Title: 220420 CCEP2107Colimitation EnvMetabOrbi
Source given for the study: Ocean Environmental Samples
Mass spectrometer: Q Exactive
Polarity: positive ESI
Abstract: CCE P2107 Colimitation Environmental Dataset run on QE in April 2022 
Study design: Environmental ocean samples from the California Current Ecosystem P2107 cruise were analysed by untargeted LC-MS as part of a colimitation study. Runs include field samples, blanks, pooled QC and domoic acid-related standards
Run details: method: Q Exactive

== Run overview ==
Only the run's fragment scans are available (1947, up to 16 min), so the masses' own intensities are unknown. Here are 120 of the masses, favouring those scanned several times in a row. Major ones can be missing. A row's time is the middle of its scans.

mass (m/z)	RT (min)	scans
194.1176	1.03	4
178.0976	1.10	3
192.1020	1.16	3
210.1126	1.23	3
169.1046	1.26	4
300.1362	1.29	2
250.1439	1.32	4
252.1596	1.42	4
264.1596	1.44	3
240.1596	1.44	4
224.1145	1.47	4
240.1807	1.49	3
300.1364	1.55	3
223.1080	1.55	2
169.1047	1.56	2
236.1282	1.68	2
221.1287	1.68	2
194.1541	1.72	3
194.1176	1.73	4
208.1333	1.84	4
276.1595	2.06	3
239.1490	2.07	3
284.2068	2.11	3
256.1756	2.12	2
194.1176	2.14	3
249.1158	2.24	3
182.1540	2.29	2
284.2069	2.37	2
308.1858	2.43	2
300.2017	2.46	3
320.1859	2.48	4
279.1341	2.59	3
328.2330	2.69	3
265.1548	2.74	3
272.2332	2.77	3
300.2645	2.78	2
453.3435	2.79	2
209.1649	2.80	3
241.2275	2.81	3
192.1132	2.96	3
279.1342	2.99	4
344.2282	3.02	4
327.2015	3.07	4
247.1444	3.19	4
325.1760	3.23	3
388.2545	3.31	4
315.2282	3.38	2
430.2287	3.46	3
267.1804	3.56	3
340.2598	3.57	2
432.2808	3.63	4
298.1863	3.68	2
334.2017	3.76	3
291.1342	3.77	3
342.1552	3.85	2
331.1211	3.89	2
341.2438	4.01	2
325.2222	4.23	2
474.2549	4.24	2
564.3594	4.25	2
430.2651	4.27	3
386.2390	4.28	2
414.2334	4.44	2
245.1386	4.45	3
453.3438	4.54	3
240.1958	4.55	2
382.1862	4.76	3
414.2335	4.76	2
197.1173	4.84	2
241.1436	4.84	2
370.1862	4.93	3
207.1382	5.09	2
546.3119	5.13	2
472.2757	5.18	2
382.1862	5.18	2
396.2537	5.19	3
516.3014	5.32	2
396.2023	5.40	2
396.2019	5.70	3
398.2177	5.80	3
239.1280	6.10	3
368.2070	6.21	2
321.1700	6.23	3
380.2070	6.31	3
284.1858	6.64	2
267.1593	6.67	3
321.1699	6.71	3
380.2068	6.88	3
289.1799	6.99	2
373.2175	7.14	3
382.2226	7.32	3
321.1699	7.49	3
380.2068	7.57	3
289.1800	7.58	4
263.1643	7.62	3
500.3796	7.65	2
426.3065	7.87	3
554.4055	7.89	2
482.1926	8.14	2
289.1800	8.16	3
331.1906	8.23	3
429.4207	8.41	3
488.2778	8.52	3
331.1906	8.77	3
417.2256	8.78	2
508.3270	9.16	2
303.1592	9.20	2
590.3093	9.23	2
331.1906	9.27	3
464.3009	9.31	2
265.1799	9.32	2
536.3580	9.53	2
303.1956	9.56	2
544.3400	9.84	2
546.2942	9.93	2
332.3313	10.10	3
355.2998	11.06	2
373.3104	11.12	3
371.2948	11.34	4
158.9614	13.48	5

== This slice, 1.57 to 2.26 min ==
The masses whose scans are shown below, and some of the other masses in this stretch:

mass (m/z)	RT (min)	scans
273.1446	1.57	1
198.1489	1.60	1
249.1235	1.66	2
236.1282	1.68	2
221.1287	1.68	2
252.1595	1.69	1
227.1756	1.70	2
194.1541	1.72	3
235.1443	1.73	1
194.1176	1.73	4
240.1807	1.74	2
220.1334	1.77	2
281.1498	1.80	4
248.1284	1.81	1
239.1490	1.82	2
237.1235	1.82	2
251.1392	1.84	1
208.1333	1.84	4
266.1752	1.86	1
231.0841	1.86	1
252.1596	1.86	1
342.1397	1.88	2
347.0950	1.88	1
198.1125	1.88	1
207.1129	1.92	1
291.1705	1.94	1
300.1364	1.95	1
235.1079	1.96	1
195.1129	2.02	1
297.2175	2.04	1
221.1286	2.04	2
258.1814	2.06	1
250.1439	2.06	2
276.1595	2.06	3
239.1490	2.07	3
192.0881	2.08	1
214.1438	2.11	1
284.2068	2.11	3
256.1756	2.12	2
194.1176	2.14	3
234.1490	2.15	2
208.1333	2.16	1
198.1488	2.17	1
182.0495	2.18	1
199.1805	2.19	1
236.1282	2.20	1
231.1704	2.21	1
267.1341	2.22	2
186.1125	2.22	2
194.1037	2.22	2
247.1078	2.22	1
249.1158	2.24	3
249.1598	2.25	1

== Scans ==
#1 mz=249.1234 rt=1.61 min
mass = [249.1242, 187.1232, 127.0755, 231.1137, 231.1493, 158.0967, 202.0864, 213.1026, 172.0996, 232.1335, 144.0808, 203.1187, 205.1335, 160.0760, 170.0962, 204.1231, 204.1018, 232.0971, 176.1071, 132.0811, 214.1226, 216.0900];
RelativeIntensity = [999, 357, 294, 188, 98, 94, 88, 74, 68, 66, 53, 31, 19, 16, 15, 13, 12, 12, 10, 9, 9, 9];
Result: Ion C13H17N2O3+, likely [M+H]+ of C13H16N2O3; structure open. Estimated probability 0.85.

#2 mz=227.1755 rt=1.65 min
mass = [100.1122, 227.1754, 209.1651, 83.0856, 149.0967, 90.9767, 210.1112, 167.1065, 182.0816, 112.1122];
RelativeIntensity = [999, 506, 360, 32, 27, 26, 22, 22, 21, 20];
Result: Assigned product ions: 209.1651 C12H21N2O+, 100.1122 C6H14N+. Composition C12H23N2O2+; not identified further. Estimated probability 1.00.

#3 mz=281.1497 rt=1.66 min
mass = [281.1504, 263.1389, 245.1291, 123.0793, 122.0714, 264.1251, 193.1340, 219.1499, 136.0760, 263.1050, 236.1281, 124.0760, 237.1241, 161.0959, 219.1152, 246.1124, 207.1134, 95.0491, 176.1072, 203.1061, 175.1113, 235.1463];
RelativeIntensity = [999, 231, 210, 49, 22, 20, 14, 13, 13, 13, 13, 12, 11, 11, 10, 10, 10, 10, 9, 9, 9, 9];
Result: Peaks explained: 263.1389 C14H19N2O3+, 245.1291 C14H17N2O2+, 219.1499 C13H19N2O+, 193.1340 C11H17N2O+. Composition C14H21N2O4+; not identified further. Estimated probability 1.00.

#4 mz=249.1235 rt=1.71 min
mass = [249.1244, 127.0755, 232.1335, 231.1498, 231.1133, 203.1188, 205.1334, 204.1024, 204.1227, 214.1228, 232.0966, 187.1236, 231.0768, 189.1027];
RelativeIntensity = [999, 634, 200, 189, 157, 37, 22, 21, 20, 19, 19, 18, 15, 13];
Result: Losses from the precursor: H2O to 231.1133. Ion formula probably C13H17N2O3+. Another ion of the same compound would help confirm this. Estimated probability 0.82.

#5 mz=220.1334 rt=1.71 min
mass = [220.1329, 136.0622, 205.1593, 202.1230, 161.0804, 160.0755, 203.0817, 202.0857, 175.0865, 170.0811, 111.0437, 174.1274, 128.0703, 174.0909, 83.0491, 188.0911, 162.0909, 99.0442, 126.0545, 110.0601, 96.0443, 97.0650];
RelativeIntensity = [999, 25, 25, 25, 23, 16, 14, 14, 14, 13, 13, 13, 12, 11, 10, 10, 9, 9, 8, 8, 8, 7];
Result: Losses from the precursor: H2O to 202.1230, CH2O2 to 174.1274, C2H6O to 174.0909. Ion formula probably C13H18NO2+. Estimated probability 0.72.

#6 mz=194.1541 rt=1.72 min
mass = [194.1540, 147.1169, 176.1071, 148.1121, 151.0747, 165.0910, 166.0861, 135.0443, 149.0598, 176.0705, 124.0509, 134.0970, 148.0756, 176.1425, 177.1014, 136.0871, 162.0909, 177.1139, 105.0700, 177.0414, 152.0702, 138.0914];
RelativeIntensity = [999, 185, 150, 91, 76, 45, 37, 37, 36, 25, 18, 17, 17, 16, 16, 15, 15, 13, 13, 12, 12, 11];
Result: Losses from the precursor: C2H6O to 148.1121. Assigned product ions: 148.1121 C10H14N+, 147.1169 C11H15+, 134.0970 C9H12N+. Ion C12H20NO+, likely [M+H]+ of C12H19NO; structure open.

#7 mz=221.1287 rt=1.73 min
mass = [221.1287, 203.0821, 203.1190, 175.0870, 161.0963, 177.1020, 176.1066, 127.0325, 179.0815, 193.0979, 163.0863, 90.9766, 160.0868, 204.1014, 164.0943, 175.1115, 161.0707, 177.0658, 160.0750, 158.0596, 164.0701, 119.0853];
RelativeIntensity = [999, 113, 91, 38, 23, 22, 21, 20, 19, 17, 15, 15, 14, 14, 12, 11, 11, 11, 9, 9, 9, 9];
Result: Losses from the precursor: H2O to 203.1190, C3H6 to 179.0815, CH3NO to 176.1066, C2H6O to 175.0870. Fragment formulas: 203.1190 C12H15N2O+, 177.1020 C10H13N2O+, 175.0870 C10H11N2O+, 161.0963 C11H13O+. Composition C12H17N2O2+; not identified further. Estimated probability 0.99.

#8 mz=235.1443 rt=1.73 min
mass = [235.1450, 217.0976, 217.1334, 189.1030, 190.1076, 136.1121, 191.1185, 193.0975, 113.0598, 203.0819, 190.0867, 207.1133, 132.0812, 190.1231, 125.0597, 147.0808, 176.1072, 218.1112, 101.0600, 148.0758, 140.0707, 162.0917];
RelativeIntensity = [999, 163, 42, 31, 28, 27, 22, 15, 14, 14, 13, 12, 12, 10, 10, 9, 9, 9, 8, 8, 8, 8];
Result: Losses from the precursor: H2O to 217.1334, C2H6O to 189.1030. Composition C13H19N2O2+; not identified further. Another ion of the same compound would help confirm this.

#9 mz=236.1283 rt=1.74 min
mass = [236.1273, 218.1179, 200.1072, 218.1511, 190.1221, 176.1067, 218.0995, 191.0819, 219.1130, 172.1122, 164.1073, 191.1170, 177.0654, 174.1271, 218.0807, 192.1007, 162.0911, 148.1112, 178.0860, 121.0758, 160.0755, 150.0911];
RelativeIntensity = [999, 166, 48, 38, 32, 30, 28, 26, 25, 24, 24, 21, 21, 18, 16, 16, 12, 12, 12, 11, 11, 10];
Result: Losses from the precursor: H2O to 218.1179, 2 H2O to 200.1072, CH2O2 to 190.1221, C2H4O2 to 176.1067. Fragment formulas: 218.1179 C13H16NO2+, 200.1072 C13H14NO+, 190.1221 C12H16NO+, 176.1067 C11H14NO+. Ion C13H18NO3+, likely [M+H]+ of C13H17NO3; structure open. Estimated probability 0.77.

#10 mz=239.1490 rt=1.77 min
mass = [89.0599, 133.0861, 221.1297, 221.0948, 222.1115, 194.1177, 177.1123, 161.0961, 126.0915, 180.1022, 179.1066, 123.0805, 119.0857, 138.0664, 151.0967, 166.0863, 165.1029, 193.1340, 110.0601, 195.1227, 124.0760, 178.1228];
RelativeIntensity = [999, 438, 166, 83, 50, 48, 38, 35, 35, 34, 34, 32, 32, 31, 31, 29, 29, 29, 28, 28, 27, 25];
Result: Formula candidates: C10H23O6+ 0.54. If right, neutral C10H22O6, [M+H]+. Under C10H23O6+: assigned product ions: 133.0861 C6H13O3+, 89.0599 C4H9O2+.

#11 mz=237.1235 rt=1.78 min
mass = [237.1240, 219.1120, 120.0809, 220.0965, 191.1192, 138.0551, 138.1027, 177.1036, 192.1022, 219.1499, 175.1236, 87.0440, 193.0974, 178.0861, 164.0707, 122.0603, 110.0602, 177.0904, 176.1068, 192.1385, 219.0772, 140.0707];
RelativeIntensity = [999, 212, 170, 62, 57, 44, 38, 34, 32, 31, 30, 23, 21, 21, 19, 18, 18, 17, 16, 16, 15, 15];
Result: Losses from the precursor: NH3 to 220.0965, H2O to 219.1120, CH2O2 to 191.1192, C2H4O2 to 177.1036. Fragments: 220.0965 C12H14NO3+, 192.1022 C11H14NO2+, 175.1236 C11H15N2+, 138.0551 C7H8NO2+, 120.0809 C8H10N+, 87.0440 C4H7O2+. Composition C12H17N2O3+; not identified further. Estimated probability 0.99.

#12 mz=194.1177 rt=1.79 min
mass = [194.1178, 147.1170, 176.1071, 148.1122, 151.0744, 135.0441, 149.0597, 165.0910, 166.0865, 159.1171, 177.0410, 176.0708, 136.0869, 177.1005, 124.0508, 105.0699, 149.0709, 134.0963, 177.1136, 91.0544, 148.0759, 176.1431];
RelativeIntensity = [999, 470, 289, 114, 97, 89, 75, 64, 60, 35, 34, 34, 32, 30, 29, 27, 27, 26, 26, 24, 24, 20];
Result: Losses from the precursor: H2O to 176.1071, C2H7N to 149.0597, CH2O2 to 148.1122, C3H9N to 135.0441. Peaks explained: 176.1071 C11H14NO+, 166.0865 C9H12NO2+, 165.0910 C10H13O2+, 149.0597 C9H9O2+, 148.1122 C10H14N+, 135.0441 C8H7O2+. Composition C11H16NO2+; not identified further. Estimated probability 1.00.

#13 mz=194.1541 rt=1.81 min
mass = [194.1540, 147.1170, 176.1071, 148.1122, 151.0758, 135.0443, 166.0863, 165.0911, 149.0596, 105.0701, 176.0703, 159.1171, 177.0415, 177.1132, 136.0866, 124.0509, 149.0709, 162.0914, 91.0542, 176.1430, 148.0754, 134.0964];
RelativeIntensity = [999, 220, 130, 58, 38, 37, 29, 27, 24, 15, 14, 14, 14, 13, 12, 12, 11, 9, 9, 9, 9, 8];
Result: Losses from the precursor: C2H6O to 148.1122. Fragment formulas: 159.1171 C12H15+, 148.1122 C10H14N+, 147.1170 C11H15+, 105.0701 C8H9+, 91.0542 C7H7+. Ion C12H20NO+, likely [M+H]+ of C12H19NO; structure open.

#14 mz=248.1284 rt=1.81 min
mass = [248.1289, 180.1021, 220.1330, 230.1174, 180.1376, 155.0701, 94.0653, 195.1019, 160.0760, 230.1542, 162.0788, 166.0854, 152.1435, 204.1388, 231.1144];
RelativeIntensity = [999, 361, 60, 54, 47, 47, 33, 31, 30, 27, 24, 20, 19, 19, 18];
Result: Fragments: 230.1174 C14H16NO2+, 220.1330 C13H18NO2+, 195.1019 C11H15O3+, 180.1021 C10H14NO2+, 155.0701 C8H11O3+, 94.0653 C6H8N+. Composition C14H18NO3+; not identified further. Estimated probability 0.99.

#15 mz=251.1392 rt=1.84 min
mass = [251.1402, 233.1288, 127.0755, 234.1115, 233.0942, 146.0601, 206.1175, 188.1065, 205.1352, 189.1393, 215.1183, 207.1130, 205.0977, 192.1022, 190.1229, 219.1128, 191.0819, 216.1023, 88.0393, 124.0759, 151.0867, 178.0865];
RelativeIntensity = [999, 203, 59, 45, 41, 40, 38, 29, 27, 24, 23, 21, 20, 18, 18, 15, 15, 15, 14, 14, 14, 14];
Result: Assigned ions: 233.1288 C13H17N2O2+, 146.0601 C9H8NO+, 127.0755 C7H11O2+. Composition C13H19N2O3+; not identified further. Estimated probability 0.99.

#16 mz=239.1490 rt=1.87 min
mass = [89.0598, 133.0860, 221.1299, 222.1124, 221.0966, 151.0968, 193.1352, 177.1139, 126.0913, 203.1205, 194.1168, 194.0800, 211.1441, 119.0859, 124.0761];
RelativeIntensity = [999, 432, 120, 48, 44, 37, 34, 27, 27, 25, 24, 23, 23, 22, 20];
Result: Small ions: 133.0860 C6H13O3+, 89.0598 C4H9O2+. Possible markers: 133.0860 (polyethylene glycol unit), 89.0598 (polyethylene glycol unit). Formula candidates: C10H23O6+ 0.57. If right, neutral C10H22O6, [M+H]+. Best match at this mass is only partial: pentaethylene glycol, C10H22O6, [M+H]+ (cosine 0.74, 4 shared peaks).

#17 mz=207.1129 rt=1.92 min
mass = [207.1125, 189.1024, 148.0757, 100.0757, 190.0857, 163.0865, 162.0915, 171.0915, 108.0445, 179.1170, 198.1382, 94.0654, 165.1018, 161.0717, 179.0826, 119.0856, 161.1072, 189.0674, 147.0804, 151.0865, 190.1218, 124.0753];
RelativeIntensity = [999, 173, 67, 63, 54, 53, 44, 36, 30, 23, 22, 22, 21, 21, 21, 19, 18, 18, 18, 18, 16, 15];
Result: Assigned ions: 190.0857 C11H12NO2+, 189.1024 C11H13N2O+, 163.0865 C9H11N2O+, 162.0915 C10H12NO+, 148.0757 C9H10NO+, 100.0757 C5H10NO+. Composition C11H15N2O2+; not identified further. Estimated probability 0.96.

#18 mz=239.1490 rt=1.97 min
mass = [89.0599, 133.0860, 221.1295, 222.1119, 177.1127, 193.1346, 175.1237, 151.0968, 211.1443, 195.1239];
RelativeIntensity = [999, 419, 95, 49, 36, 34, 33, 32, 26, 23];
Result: Ion C10H23O6+, likely [M+H]+ of C10H22O6; structure open. Estimated probability 0.93. Class: Organooxygen compounds. This scan alone may not settle the call.

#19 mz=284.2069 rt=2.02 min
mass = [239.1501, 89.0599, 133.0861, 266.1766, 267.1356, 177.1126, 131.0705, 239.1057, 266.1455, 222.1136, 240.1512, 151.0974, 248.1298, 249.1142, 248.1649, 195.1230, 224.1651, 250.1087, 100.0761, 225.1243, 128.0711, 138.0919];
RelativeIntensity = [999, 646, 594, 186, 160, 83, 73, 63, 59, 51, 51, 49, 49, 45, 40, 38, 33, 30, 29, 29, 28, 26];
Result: Losses from the precursor: C2H7N to 239.1501. Peaks explained: 239.1501 C10H23O6+, 151.0974 C6H15O4+, 133.0861 C6H13O3+, 131.0705 C6H11O3+, 89.0599 C4H9O2+. Ion C12H30NO6+, likely [M+NH4]+ of C12H26O6; structure open. Estimated probability 0.89. Class: Organooxygen compounds.
Ranked candidates for C12H26O6 [M+NH4]+:
  3,6,9,12,15-Pentaoxaheptadecan-1-ol, CCOCCOCCOCCOCCOCCO 0.41
  something else 0.59

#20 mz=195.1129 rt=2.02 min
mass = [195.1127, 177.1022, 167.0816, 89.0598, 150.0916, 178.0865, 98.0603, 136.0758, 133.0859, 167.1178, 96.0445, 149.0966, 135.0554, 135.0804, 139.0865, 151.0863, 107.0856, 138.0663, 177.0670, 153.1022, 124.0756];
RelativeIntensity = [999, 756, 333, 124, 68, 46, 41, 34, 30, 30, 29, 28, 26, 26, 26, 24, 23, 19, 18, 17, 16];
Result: Fragment formulas: 177.1022 C10H13N2O+, 167.0816 C8H11N2O2+, 150.0916 C9H12NO+. Composition C10H15N2O2+; not identified further. Estimated probability 0.99.

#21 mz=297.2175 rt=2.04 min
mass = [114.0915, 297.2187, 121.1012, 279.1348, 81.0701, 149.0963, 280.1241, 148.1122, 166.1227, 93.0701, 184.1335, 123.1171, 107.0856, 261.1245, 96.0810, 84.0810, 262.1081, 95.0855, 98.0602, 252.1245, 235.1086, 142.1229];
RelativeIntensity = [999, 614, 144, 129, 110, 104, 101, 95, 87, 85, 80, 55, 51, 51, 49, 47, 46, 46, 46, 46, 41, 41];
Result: Small ions: 166.1227 C10H16NO+, 149.0963 C10H13O+, 148.1122 C10H14N+, 114.0915 C6H12NO+, 81.0701 C6H9+. Formula candidates: C16H29N2O3+ 0.41.

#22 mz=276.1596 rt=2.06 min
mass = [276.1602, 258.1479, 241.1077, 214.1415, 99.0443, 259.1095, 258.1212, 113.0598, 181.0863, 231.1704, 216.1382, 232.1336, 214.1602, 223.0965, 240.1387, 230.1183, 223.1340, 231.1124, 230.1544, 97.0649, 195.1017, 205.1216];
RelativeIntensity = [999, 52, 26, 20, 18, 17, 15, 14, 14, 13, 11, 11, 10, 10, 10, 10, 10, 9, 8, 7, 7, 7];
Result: Losses from the precursor: H2O to 258.1479, 2 H2O to 240.1387, C2H6O to 230.1183, C2H4O2 to 216.1382. Composition C16H22NO3+; not identified further. Estimated probability 0.98.
Ranked candidates for C16H21NO3 [M+H]+:
  Annotine, CC12CC34C5CCCN3CC=CC4(O)C1CC5OC2=O 0.18
  something else 0.82

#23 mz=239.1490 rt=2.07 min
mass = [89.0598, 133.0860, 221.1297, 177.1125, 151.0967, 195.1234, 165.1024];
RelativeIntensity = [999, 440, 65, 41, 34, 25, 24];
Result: Fragment formulas: 177.1125 C8H17O4+, 133.0860 C6H13O3+, 89.0598 C4H9O2+. Likely pentaethylene glycol, OCCOCCOCCOCCOCCO (C10H22O6, [M+H]+). Estimated probability 0.89. Class: Organooxygen compounds.
Ranked candidates for C10H22O6 [M+H]+:
  pentaethylene glycol, OCCOCCOCCOCCOCCO 0.89
  something else 0.11

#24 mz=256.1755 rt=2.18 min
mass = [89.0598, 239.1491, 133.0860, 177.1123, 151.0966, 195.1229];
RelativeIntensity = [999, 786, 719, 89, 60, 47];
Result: Comes out with scan 23, and the two masses fit one molecule, C10H22O6, as [M+H]+ there and [M+NH4]+ here. Assigned product ions: 239.1491 C10H23O6+, 133.0860 C6H13O3+, 89.0598 C4H9O2+. [M+NH4]+ of C10H22O6: pentaethylene glycol, OCCOCCOCCOCCOCCO. Estimated probability 0.91. Class: Organooxygen compounds.
Ranked candidates for C10H22O6 [M+NH4]+:
  pentaethylene glycol, OCCOCCOCCOCCOCCO 0.91
  something else 0.09

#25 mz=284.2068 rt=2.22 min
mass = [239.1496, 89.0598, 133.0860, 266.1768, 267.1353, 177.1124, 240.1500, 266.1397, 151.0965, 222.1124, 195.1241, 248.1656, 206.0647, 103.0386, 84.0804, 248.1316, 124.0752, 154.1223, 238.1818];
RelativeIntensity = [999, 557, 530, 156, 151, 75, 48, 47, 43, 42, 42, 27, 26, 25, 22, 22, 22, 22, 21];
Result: Losses from the precursor: C2H7N to 239.1496. Fragments: 239.1496 C10H23O6+, 89.0598 C4H9O2+. Ion C12H30NO6+, likely [M+NH4]+ of C12H26O6; structure open. Estimated probability 0.90. Class: Organooxygen compounds.
Ranked candidates for C12H26O6 [M+NH4]+:
  3,6,9,12,15-Pentaoxaheptadecan-1-ol, CCOCCOCCOCCOCCOCCO 0.41
  something else 0.59

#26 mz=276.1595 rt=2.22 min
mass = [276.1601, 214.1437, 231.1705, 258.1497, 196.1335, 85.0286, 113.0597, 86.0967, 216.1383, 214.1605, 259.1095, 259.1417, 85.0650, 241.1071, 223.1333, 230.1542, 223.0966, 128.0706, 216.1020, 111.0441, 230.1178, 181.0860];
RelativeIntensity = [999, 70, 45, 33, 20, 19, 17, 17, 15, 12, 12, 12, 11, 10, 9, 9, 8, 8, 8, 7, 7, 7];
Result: Losses from the precursor: H2O to 258.1497, CH2O2 to 230.1542, C2H6O to 230.1178, C2H4O2 to 216.1383. Assigned product ions: 258.1497 C16H20NO2+, 216.1383 C14H18NO+, 196.1335 C11H18NO2+, 113.0597 C6H9O2+, 86.0967 C5H12N+, 85.0286 C4H5O2+. Composition C16H22NO3+; not identified further. Estimated probability 1.00.

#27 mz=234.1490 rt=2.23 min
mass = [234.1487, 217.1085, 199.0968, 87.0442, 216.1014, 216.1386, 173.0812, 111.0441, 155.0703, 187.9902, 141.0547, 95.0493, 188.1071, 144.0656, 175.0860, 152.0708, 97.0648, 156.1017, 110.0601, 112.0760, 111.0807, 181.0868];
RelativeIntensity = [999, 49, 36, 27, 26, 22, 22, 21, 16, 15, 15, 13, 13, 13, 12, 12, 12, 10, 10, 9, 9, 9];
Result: Losses from the precursor: H2O to 216.1386, C2H6O to 188.1071, C6H6 to 156.1017. Fragment formulas: 216.1386 C14H18NO+, 111.0441 C6H7O2+, 95.0493 C6H7O+, 87.0442 C4H7O2+. Ion formula probably C14H20NO2+.

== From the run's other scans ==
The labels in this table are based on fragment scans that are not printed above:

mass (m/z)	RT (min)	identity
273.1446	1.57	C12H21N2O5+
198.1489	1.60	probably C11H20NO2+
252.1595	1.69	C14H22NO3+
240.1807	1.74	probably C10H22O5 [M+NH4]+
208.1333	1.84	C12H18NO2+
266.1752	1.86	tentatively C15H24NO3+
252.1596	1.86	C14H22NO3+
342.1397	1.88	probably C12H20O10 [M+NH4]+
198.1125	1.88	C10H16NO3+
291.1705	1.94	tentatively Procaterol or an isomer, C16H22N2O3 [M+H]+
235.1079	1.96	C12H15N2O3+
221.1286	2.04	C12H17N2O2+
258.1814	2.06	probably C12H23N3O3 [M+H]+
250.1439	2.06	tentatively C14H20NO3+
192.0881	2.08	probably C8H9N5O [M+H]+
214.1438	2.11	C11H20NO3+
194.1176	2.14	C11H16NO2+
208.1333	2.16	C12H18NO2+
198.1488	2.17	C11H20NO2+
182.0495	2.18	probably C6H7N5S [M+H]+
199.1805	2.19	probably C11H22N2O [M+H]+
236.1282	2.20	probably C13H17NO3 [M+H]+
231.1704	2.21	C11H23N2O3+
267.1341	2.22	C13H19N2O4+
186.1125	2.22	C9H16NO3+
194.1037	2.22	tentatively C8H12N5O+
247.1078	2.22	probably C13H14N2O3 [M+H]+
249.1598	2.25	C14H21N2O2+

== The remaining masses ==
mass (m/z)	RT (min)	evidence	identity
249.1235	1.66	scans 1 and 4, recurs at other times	probably C13H16N2O3 [M+H]+ (perhaps background, or a peak's tail)
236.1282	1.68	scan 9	probably C13H17NO3 [M+H]+
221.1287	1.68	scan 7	C12H17N2O2+
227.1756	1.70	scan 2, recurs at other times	C12H23N2O2+ (perhaps background, or a peak's tail)
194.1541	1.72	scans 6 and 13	probably C12H19NO [M+H]+
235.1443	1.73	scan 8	probably C13H19N2O2+
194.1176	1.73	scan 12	C11H16NO2+
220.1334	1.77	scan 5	tentatively C13H18NO2+
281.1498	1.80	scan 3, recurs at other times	C14H21N2O4+ (perhaps background, or a peak's tail)
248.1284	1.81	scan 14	C14H18NO3+
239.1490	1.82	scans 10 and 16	no label
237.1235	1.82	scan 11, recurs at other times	C12H17N2O3+ (perhaps background, or a peak's tail)
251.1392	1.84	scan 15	C13H19N2O3+
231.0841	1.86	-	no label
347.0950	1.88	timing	probably [M+Na]+ of the molecule that gives 342.1397 (C12H20O10)
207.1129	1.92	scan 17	C11H15N2O2+
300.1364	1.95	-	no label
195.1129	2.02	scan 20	C10H15N2O2+
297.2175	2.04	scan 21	no label
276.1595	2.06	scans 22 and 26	C16H22NO3+
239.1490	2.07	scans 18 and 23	likely pentaethylene glycol, C10H22O6 [M+H]+, usually a lab contaminant
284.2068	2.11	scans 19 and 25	probably C12H26O6 [M+NH4]+
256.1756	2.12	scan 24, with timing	probably [M+NH4]+ of the molecule that gives 239.1490 (likely pentaethylene glycol), usually a lab contaminant
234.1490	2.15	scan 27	tentatively C14H20NO2+
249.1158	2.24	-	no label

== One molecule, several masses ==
- At 1.88 min, 2 masses probably come from one molecule, C12H20O10: 342.1397 [M+NH4]+ and 347.0950 [M+Na]+.
- At 2.07 min, 2 masses probably come from one molecule, likely pentaethylene glycol (C10H22O6), usually a lab contaminant: 239.1490 [M+H]+ and 256.1756 [M+NH4]+.